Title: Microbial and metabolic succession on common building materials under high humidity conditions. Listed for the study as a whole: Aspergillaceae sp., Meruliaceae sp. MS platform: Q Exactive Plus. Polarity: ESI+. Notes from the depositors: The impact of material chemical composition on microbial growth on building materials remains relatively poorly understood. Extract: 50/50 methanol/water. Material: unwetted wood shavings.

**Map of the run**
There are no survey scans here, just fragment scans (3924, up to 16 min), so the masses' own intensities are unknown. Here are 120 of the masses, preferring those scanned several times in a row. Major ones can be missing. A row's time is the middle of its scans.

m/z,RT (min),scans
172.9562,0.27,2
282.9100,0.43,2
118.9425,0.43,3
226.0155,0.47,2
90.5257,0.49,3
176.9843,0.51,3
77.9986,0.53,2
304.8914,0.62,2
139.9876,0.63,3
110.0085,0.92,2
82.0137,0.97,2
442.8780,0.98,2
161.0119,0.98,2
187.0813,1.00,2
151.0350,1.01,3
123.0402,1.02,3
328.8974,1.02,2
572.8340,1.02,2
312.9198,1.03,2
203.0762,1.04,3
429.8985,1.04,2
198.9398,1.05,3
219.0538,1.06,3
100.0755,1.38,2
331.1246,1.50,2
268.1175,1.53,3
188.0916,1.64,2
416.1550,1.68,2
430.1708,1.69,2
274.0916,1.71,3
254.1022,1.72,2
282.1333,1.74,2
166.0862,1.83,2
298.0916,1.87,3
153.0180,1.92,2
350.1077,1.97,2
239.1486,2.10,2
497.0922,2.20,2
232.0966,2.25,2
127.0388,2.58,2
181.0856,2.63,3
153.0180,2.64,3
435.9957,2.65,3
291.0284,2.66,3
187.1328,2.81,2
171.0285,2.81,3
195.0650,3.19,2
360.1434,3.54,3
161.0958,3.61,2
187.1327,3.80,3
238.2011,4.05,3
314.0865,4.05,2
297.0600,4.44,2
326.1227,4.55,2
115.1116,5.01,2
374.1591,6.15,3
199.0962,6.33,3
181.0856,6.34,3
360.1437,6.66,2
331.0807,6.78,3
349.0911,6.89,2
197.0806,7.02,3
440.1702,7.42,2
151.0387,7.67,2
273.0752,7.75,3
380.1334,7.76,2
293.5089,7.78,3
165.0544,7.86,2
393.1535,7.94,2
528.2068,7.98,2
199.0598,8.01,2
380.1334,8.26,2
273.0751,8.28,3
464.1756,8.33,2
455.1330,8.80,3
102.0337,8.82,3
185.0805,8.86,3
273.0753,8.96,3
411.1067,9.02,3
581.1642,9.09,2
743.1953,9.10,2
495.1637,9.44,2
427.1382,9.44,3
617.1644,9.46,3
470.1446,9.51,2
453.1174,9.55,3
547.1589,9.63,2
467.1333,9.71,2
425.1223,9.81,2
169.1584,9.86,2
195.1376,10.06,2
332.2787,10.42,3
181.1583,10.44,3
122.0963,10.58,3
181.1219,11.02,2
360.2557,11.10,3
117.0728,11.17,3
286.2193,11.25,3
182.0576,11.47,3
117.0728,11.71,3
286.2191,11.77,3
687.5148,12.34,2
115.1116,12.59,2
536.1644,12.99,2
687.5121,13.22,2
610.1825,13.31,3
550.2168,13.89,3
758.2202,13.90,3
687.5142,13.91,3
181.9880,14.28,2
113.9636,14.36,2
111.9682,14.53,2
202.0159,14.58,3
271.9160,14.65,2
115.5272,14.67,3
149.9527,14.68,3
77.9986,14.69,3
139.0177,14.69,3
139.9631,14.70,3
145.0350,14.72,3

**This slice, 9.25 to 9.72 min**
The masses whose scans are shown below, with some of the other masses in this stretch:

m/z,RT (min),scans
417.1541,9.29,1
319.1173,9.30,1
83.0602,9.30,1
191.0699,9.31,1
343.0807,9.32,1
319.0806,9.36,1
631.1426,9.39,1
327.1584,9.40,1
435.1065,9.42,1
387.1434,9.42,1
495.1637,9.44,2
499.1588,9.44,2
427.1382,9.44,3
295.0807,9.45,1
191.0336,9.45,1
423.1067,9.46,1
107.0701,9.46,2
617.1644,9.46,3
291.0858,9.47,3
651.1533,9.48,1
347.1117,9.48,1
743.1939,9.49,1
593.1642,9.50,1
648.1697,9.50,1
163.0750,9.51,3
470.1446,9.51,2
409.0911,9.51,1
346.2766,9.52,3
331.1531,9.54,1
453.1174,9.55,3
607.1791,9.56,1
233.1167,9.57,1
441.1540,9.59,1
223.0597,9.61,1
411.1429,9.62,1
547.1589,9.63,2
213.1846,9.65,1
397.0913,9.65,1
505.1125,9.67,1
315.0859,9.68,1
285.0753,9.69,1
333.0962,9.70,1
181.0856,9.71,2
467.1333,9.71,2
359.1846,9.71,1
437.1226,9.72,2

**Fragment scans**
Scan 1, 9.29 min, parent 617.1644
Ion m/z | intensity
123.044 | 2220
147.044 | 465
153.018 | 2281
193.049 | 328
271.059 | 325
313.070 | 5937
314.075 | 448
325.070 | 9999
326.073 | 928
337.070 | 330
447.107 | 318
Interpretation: C33H29O12+; most likely C33H28O12 as [M+H]+. No structure assigned.
Assigned peaks:
- 325.070 = C18H13O6+
- 313.070 = C17H13O6+
- 153.018 = C7H5O4+
- 147.044 = C9H7O2+
- 123.044 = C7H7O2+

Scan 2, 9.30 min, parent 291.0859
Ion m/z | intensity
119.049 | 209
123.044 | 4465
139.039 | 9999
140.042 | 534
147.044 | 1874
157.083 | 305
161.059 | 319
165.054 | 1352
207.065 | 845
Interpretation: epicatechin, C15H14O6, [M+H]+, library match (level 2). SMILES Oc1cc(O)c2c(c1)OC(c1ccc(O)c(O)c1)C(O)C2 Ambiguous: 3`,4,4`,5,7-Pentahydroxyflavan (Oc1cc(O)c2c(c1)OC(c1ccc(O)c(O)c1)CC2O) fits too. Compound class: Flavonoids.
Assigned peaks:
- 207.065 = C11H11O4+ (loss of C4H4O2)
- 165.054 = C9H9O3+
- 161.059 = C10H9O2+
- 147.044 = C9H7O2+
- 139.039 = C7H7O3+
- 123.044 = C7H7O2+
- 119.049 = C8H7O+

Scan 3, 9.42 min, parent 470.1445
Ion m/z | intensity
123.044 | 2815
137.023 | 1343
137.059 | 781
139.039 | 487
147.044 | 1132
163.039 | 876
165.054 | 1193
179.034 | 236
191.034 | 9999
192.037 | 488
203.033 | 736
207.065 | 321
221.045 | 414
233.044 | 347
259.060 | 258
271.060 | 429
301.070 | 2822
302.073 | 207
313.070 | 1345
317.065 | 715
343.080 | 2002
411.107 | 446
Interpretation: C24H24NO9+; most likely C24H20O9 as [M+NH4]+. No structure assigned. Class: Flavonoids.
Assigned peaks:
- 411.107 = C22H19O8+ (loss of C2H5NO)
- 343.080 = C18H15O7+
- 317.065 = C16H13O7+
- 313.070 = C17H13O6+
- 301.070 = C16H13O6+
- 271.060 = C15H11O5+
- 221.045 = C11H9O5+
- 203.033 = C11H7O4+
- 191.034 = C10H7O4+
- 165.054 = C9H9O3+
- 163.039 = C9H7O3+
- 147.044 = C9H7O2+
- 139.039 = C7H7O3+
- 137.059 = C8H9O2+
- 137.023 = C7H5O3+
- 123.044 = C7H7O2+
Chance of each structure for C24H20O9 [M+NH4]+:
- 0.45 Cinchonain-Ib, O=C1CC(c2ccc(O)c(O)c2)c2c(cc(O)c3c2OC(c2ccc(O)c(O)c2)C(O)C3)O1
- 0.12 cinchonain Id, O=C1CC(c2ccc(O)c(O)c2)c2c(O)cc3c(c2O1)CC(O)C(c1ccc(O)c(O)c1)O3
- 0.43 not listed

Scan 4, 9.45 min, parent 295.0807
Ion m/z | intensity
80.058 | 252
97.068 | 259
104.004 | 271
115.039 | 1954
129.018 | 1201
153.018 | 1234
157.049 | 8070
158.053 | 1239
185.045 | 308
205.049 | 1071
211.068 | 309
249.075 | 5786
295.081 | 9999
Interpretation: Ion formula probably C14H15O7+.
Assigned peaks:
- 295.081 = precursor
- 249.075 = C13H13O5+ (loss of CH2O2)
- 205.049 = C11H9O4+ (loss of C3H6O3)
- 157.049 = C7H9O4+
- 153.018 = C7H5O4+
- 129.018 = C5H5O4+
- 115.039 = C5H7O3+

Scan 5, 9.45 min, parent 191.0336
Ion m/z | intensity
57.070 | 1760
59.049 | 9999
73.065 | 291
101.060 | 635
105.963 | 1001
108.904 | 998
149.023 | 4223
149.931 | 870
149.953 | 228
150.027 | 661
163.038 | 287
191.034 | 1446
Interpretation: C10H7O4+; most likely C10H6O4 as [M+H]+. No structure assigned.

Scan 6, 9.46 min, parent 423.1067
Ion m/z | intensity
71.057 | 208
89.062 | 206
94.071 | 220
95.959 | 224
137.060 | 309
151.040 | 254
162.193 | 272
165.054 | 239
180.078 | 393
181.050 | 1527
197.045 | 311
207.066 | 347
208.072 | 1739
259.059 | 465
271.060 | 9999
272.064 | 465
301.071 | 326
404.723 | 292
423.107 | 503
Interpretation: C23H19O8+; most likely C23H18O8 as [M+H]+. No structure assigned.
Assigned peaks:
- 423.107 = precursor
- 271.060 = C15H11O5+
- 259.059 = C14H11O5+
- 208.072 = C11H12O4+•
- 181.050 = C9H9O4+

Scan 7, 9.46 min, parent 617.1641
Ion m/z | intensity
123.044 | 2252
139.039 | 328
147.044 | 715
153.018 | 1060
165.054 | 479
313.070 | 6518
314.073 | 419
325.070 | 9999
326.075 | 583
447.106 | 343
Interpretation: C33H29O12+; most likely C33H28O12 as [M+H]+. No structure assigned.
Assigned peaks:
- 325.070 = C18H13O6+
- 313.070 = C17H13O6+
- 165.054 = C9H9O3+
- 153.018 = C7H5O4+
- 147.044 = C9H7O2+
- 123.044 = C7H7O2+

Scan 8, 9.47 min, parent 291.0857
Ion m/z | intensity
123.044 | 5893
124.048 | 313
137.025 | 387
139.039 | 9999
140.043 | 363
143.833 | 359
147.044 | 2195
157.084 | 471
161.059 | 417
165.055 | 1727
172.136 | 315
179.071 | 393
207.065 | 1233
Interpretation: Neutral formula C15H14O6 ([M+H]+); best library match epicatechin, SMILES Oc1cc(O)c2c(c1)OC(c1ccc(O)c(O)c1)C(O)C2. Could also be 3`,4,4`,5,7-Pentahydroxyflavan (Oc1cc(O)c2c(c1)OC(c1ccc(O)c(O)c1)CC2O). Class: Phenylpropanoids and polyketides / Flavonoids.
Assigned peaks:
- 207.065 = C11H11O4+ (loss of C4H4O2)
- 179.071 = C10H11O3+
- 165.055 = C9H9O3+
- 161.059 = C10H9O2+
- 147.044 = C9H7O2+
- 139.039 = C7H7O3+
- 123.044 = C7H7O2+

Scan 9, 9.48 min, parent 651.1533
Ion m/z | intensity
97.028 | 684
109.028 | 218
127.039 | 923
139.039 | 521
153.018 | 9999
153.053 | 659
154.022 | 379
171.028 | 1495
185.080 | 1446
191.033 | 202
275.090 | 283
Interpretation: Composition C29H31O17+; not identified further.
Assigned peaks:
- 185.080 = C9H13O4+
- 171.028 = C7H7O5+
- 153.053 = C8H9O3+
- 153.018 = C7H5O4+
- 139.039 = C7H7O3+
- 127.039 = C6H7O3+
- 97.028 = C5H5O2+

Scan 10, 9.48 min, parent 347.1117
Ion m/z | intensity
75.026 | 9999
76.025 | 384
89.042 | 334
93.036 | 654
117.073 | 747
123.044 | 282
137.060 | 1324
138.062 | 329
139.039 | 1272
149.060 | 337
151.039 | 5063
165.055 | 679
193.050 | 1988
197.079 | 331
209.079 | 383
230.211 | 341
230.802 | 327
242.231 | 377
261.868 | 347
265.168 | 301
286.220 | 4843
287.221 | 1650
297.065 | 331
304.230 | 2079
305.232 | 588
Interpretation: Ion formula probably C18H19O7+. A better scan would help confirm this. Much of the strong signal is not assigned to this ion.

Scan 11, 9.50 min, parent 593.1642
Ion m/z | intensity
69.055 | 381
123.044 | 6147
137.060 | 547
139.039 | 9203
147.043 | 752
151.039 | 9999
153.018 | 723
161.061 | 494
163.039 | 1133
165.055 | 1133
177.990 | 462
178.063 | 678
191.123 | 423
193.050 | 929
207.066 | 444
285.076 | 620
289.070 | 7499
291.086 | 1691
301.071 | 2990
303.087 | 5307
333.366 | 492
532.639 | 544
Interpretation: C31H29O12+; most likely C31H28O12 as [M+H]+. No structure assigned. Class: Flavonoids.
Assigned peaks:
- 303.087 = C16H15O6+
- 301.071 = C16H13O6+
- 291.086 = C15H15O6+
- 289.070 = C15H13O6+
- 285.076 = C16H13O5+
- 165.055 = C9H9O3+
- 163.039 = C9H7O3+
- 153.018 = C7H5O4+
- 151.039 = C8H7O3+
- 147.043 = C9H7O2+
- 139.039 = C7H7O3+
- 137.060 = C8H9O2+
- 123.044 = C7H7O2+
Chance of each structure for C31H28O12 [M+H]+:
- 0.10 8,8'-Methylenebiscatechin, Oc1ccc(C2Oc3c(Cc4c(O)cc(O)c5c4OC(c4ccc(O)c(O)c4)C(O)C5)c(O)cc(O)c3CC2O)cc1O
- 0.09 Oc1ccc(C2Oc3cc(O)c(Cc4c(O)cc(O)c5c4OC(c4ccc(O)c(O)c4)C(O)C5)c(O)c3CC2O)cc1O
- 0.08 Oc1ccc(C2Oc3cc(O)c(Cc4c(O)cc5c(c4O)CC(O)C(c4ccc(O)c(O)c4)O5)c(O)c3CC2O)cc1O
- 0.73 not listed

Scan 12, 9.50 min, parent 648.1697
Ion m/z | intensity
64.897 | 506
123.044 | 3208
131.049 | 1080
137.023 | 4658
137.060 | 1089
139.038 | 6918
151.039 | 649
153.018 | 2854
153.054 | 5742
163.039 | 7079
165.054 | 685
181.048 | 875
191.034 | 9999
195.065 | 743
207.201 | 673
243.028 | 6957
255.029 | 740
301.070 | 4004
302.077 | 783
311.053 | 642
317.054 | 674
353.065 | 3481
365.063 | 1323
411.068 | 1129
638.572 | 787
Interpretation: Ion formula probably C33H30NO13+.
Assigned peaks:
- 365.063 = C20H13O7+
- 353.065 = C19H13O7+
- 301.070 = C16H13O6+
- 243.028 = C13H7O5+
- 195.065 = C10H11O4+
- 191.034 = C10H7O4+
- 165.054 = C9H9O3+
- 163.039 = C9H7O3+
- 153.054 = C8H9O3+
- 153.018 = C7H5O4+
- 151.039 = C8H7O3+
- 139.038 = C7H7O3+
- 137.060 = C8H9O2+
- 137.023 = C7H5O3+
- 131.049 = C9H7O+
- 123.044 = C7H7O2+

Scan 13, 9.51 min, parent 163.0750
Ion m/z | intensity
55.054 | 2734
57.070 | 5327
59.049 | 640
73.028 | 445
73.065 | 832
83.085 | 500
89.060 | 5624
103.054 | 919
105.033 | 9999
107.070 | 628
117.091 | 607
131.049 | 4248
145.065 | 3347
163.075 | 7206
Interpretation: Composition C10H11O2+; not identified further.
Assigned peaks:
- 163.075 = precursor
- 145.065 = C10H9O+ (loss of H2O)
- 131.049 = C9H7O+ (loss of CH4O)
- 105.033 = C7H5O+ (loss of C3H6O)
- 103.054 = C8H7+ (loss of C2H4O2)
- 73.028 = C3H5O2+ (loss of C7H6)
- 59.049 = C3H7O+
- 55.054 = C4H7+

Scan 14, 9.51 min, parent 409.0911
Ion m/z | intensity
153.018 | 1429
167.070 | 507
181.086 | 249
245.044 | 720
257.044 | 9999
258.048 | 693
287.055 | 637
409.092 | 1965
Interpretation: C22H17O8+; most likely C22H16O8 as [M+H]+. No structure assigned. Class: Flavonoids.
Assigned peaks:
- 409.092 = precursor
- 287.055 = C15H11O6+
- 257.044 = C14H9O5+
- 245.044 = C13H9O5+
- 153.018 = C7H5O4+
Chance of each structure for C22H17O8 [M]+:
- 0.14 Oc1cc(O)c2cc3c4c(c(O)cc3[o+]c2c1)CC(O)C(c1ccc(O)c(O)c1)O4
- 0.86 not listed

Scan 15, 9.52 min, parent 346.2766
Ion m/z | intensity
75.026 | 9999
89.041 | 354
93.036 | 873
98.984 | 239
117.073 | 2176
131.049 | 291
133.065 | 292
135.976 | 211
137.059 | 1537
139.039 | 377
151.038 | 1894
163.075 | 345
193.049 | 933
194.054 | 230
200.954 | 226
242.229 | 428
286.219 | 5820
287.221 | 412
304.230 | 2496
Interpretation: Losses from the precursor: C3H6 to 304.230. Ranked ion formulas (unconfirmed): C19H40NO2S+ 0.19. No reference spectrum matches.

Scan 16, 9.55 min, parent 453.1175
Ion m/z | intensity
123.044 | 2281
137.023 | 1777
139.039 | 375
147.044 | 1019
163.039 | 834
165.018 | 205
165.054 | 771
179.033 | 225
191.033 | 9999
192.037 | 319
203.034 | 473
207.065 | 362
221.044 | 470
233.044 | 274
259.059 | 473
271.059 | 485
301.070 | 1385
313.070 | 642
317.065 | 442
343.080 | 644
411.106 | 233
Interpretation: Elutes with scan 3, and the two masses fit one molecule, C24H20O9, as [M+NH4]+ there and [M+H]+ here. Tentatively Cinchonain-Ib, O=C1CC(c2ccc(O)c(O)c2)c2c(cc(O)c3c2OC(c2ccc(O)c(O)c2)C(O)C3)O1 (C24H20O9, [M+H]+).
Assigned peaks:
- 343.080 = C18H15O7+
- 317.065 = C16H13O7+
- 313.070 = C17H13O6+
- 301.070 = C16H13O6+
- 271.059 = C15H11O5+
- 259.059 = C14H11O5+
- 221.044 = C11H9O5+
- 203.034 = C11H7O4+
- 191.033 = C10H7O4+
- 165.054 = C9H9O3+
- 163.039 = C9H7O3+
- 147.044 = C9H7O2+
- 137.023 = C7H5O3+
- 123.044 = C7H7O2+
Chance of each structure for C24H20O9 [M+H]+:
- 0.68 Cinchonain-Ib, O=C1CC(c2ccc(O)c(O)c2)c2c(cc(O)c3c2OC(c2ccc(O)c(O)c2)C(O)C3)O1
- 0.05 cinchonain Id, O=C1CC(c2ccc(O)c(O)c2)c2c(O)cc3c(c2O1)CC(O)C(c1ccc(O)c(O)c1)O3
- 0.04 O=C1CC(c2ccc(O)c(O)c2)c2c(cc3c(c2O)CC(O)C(c2ccc(O)c(O)c2)O3)O1
- 0.23 not listed

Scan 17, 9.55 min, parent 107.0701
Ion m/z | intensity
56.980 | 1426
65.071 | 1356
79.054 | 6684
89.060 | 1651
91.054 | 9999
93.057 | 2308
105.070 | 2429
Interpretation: Composition C4H11O3+; not identified further. Much of the strong signal is not assigned to this ion.

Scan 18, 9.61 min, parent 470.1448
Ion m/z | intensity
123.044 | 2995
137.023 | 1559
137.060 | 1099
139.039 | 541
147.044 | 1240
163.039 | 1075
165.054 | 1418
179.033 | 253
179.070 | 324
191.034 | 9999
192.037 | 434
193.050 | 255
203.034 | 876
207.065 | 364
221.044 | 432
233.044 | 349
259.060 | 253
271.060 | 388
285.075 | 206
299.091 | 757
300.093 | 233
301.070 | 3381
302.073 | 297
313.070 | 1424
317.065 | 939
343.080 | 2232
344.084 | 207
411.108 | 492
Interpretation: Appears at about the same time as scan 16, and together they fit one molecule, C24H20O9, as [M+H]+ there and [M+NH4]+ here. That would make the ion C24H24NO9+.
Assigned peaks:
- 411.108 = C22H19O8+ (loss of C2H5NO)
- 343.080 = C18H15O7+
- 317.065 = C16H13O7+
- 313.070 = C17H13O6+
- 301.070 = C16H13O6+
- 299.091 = C17H15O5+
- 221.044 = C11H9O5+
- 203.034 = C11H7O4+
- 191.034 = C10H7O4+
- 165.054 = C9H9O3+
- 163.039 = C9H7O3+
- 147.044 = C9H7O2+
- 139.039 = C7H7O3+
- 137.060 = C8H9O2+
- 137.023 = C7H5O3+
- 123.044 = C7H7O2+
Chance of each structure for C24H20O9 [M+NH4]+:
- 0.45 Cinchonain-Ib, O=C1CC(c2ccc(O)c(O)c2)c2c(cc(O)c3c2OC(c2ccc(O)c(O)c2)C(O)C3)O1
- 0.12 cinchonain Id, O=C1CC(c2ccc(O)c(O)c2)c2c(O)cc3c(c2O1)CC(O)C(c1ccc(O)c(O)c1)O3
- 0.43 not listed

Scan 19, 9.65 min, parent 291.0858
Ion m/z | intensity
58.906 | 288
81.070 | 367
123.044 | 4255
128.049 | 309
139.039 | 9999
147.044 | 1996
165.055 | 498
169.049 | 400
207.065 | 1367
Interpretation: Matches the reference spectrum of epicatechin. Formula C15H14O6, ion [M+H]+, structure c1cc(C2Oc3cc(O)cc(O)c3CC2O)cc(O)c1O. Alternative with the same formula: 3`,4,4`,5,7-Pentahydroxyflavan (Oc1cc(O)c2c(c1)OC(c1ccc(O)c(O)c1)CC2O). (Phenylpropanoids and polyketides > Flavonoids).
Assigned peaks:
- 207.065 = C11H11O4+ (loss of C4H4O2)
- 169.049 = C8H9O4+
- 165.055 = C9H9O3+
- 147.044 = C9H7O2+
- 139.039 = C7H7O3+
- 123.044 = C7H7O2+

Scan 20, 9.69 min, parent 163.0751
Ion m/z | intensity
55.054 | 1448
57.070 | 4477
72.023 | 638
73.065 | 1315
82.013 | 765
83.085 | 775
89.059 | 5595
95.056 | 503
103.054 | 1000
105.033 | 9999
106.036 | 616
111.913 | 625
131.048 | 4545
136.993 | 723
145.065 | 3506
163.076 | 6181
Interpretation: Composition C10H11O2+; not identified further.
Assigned peaks:
- 163.076 = precursor
- 145.065 = C10H9O+ (loss of H2O)
- 131.048 = C9H7O+ (loss of CH4O)
- 105.033 = C7H5O+ (loss of C3H6O)
- 103.054 = C8H7+ (loss of C2H4O2)
- 55.054 = C4H7+

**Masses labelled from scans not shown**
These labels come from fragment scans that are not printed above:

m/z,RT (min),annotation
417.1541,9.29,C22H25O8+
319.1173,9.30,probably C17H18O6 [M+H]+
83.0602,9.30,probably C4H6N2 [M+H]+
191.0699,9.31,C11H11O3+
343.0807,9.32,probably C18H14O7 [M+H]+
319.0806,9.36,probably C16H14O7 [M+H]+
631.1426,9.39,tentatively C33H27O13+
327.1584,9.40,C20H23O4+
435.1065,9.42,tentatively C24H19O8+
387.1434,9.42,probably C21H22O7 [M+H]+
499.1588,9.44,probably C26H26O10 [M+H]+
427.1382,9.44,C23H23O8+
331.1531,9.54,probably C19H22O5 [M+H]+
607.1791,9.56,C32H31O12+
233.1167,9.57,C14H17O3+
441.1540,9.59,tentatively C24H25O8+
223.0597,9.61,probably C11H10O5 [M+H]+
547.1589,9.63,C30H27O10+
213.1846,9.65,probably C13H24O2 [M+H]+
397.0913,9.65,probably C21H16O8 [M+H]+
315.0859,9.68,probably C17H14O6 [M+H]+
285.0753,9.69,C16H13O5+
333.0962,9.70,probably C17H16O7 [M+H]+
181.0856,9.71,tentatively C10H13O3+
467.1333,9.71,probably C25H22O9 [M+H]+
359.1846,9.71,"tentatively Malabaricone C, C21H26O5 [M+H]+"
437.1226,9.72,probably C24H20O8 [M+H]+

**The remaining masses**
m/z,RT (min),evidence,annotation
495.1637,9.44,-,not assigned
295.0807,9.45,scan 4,tentatively C14H15O7+
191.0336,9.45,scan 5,probably C10H6O4 [M+H]+
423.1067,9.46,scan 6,probably C23H18O8 [M+H]+
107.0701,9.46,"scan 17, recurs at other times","probably C4H11O3+ (the spectrum may be mixed) (perhaps background, or a peak's tail)"
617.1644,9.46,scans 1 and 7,probably C33H28O12 [M+H]+
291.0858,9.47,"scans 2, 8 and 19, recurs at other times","putatively epicatechin or an isomer, C15H14O6 [M+H]+ (perhaps background, or a peak's tail)"
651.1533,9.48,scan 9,C29H31O17+
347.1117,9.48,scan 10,tentatively C18H19O7+ (the spectrum may be mixed)
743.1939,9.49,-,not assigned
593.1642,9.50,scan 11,probably C31H28O12 [M+H]+
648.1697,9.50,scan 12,tentatively C33H30NO13+
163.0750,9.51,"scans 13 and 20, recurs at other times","C10H11O2+ (perhaps background, or a peak's tail)"
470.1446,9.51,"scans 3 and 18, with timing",probably [M+NH4]+ of the molecule that gives 453.1174 (tentatively Cinchonain-Ib)
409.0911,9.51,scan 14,probably C22H16O8 [M+H]+
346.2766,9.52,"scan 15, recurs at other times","not assigned (perhaps background, or a peak's tail)"
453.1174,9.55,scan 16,"tentatively Cinchonain-Ib, C24H20O9 [M+H]+"
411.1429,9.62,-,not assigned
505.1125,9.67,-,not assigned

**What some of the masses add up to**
- At 9.55 min, 2 masses probably come from one molecule, tentatively Cinchonain-Ib (C24H20O9): 453.1174 [M+H]+ and 470.1446 [M+NH4]+.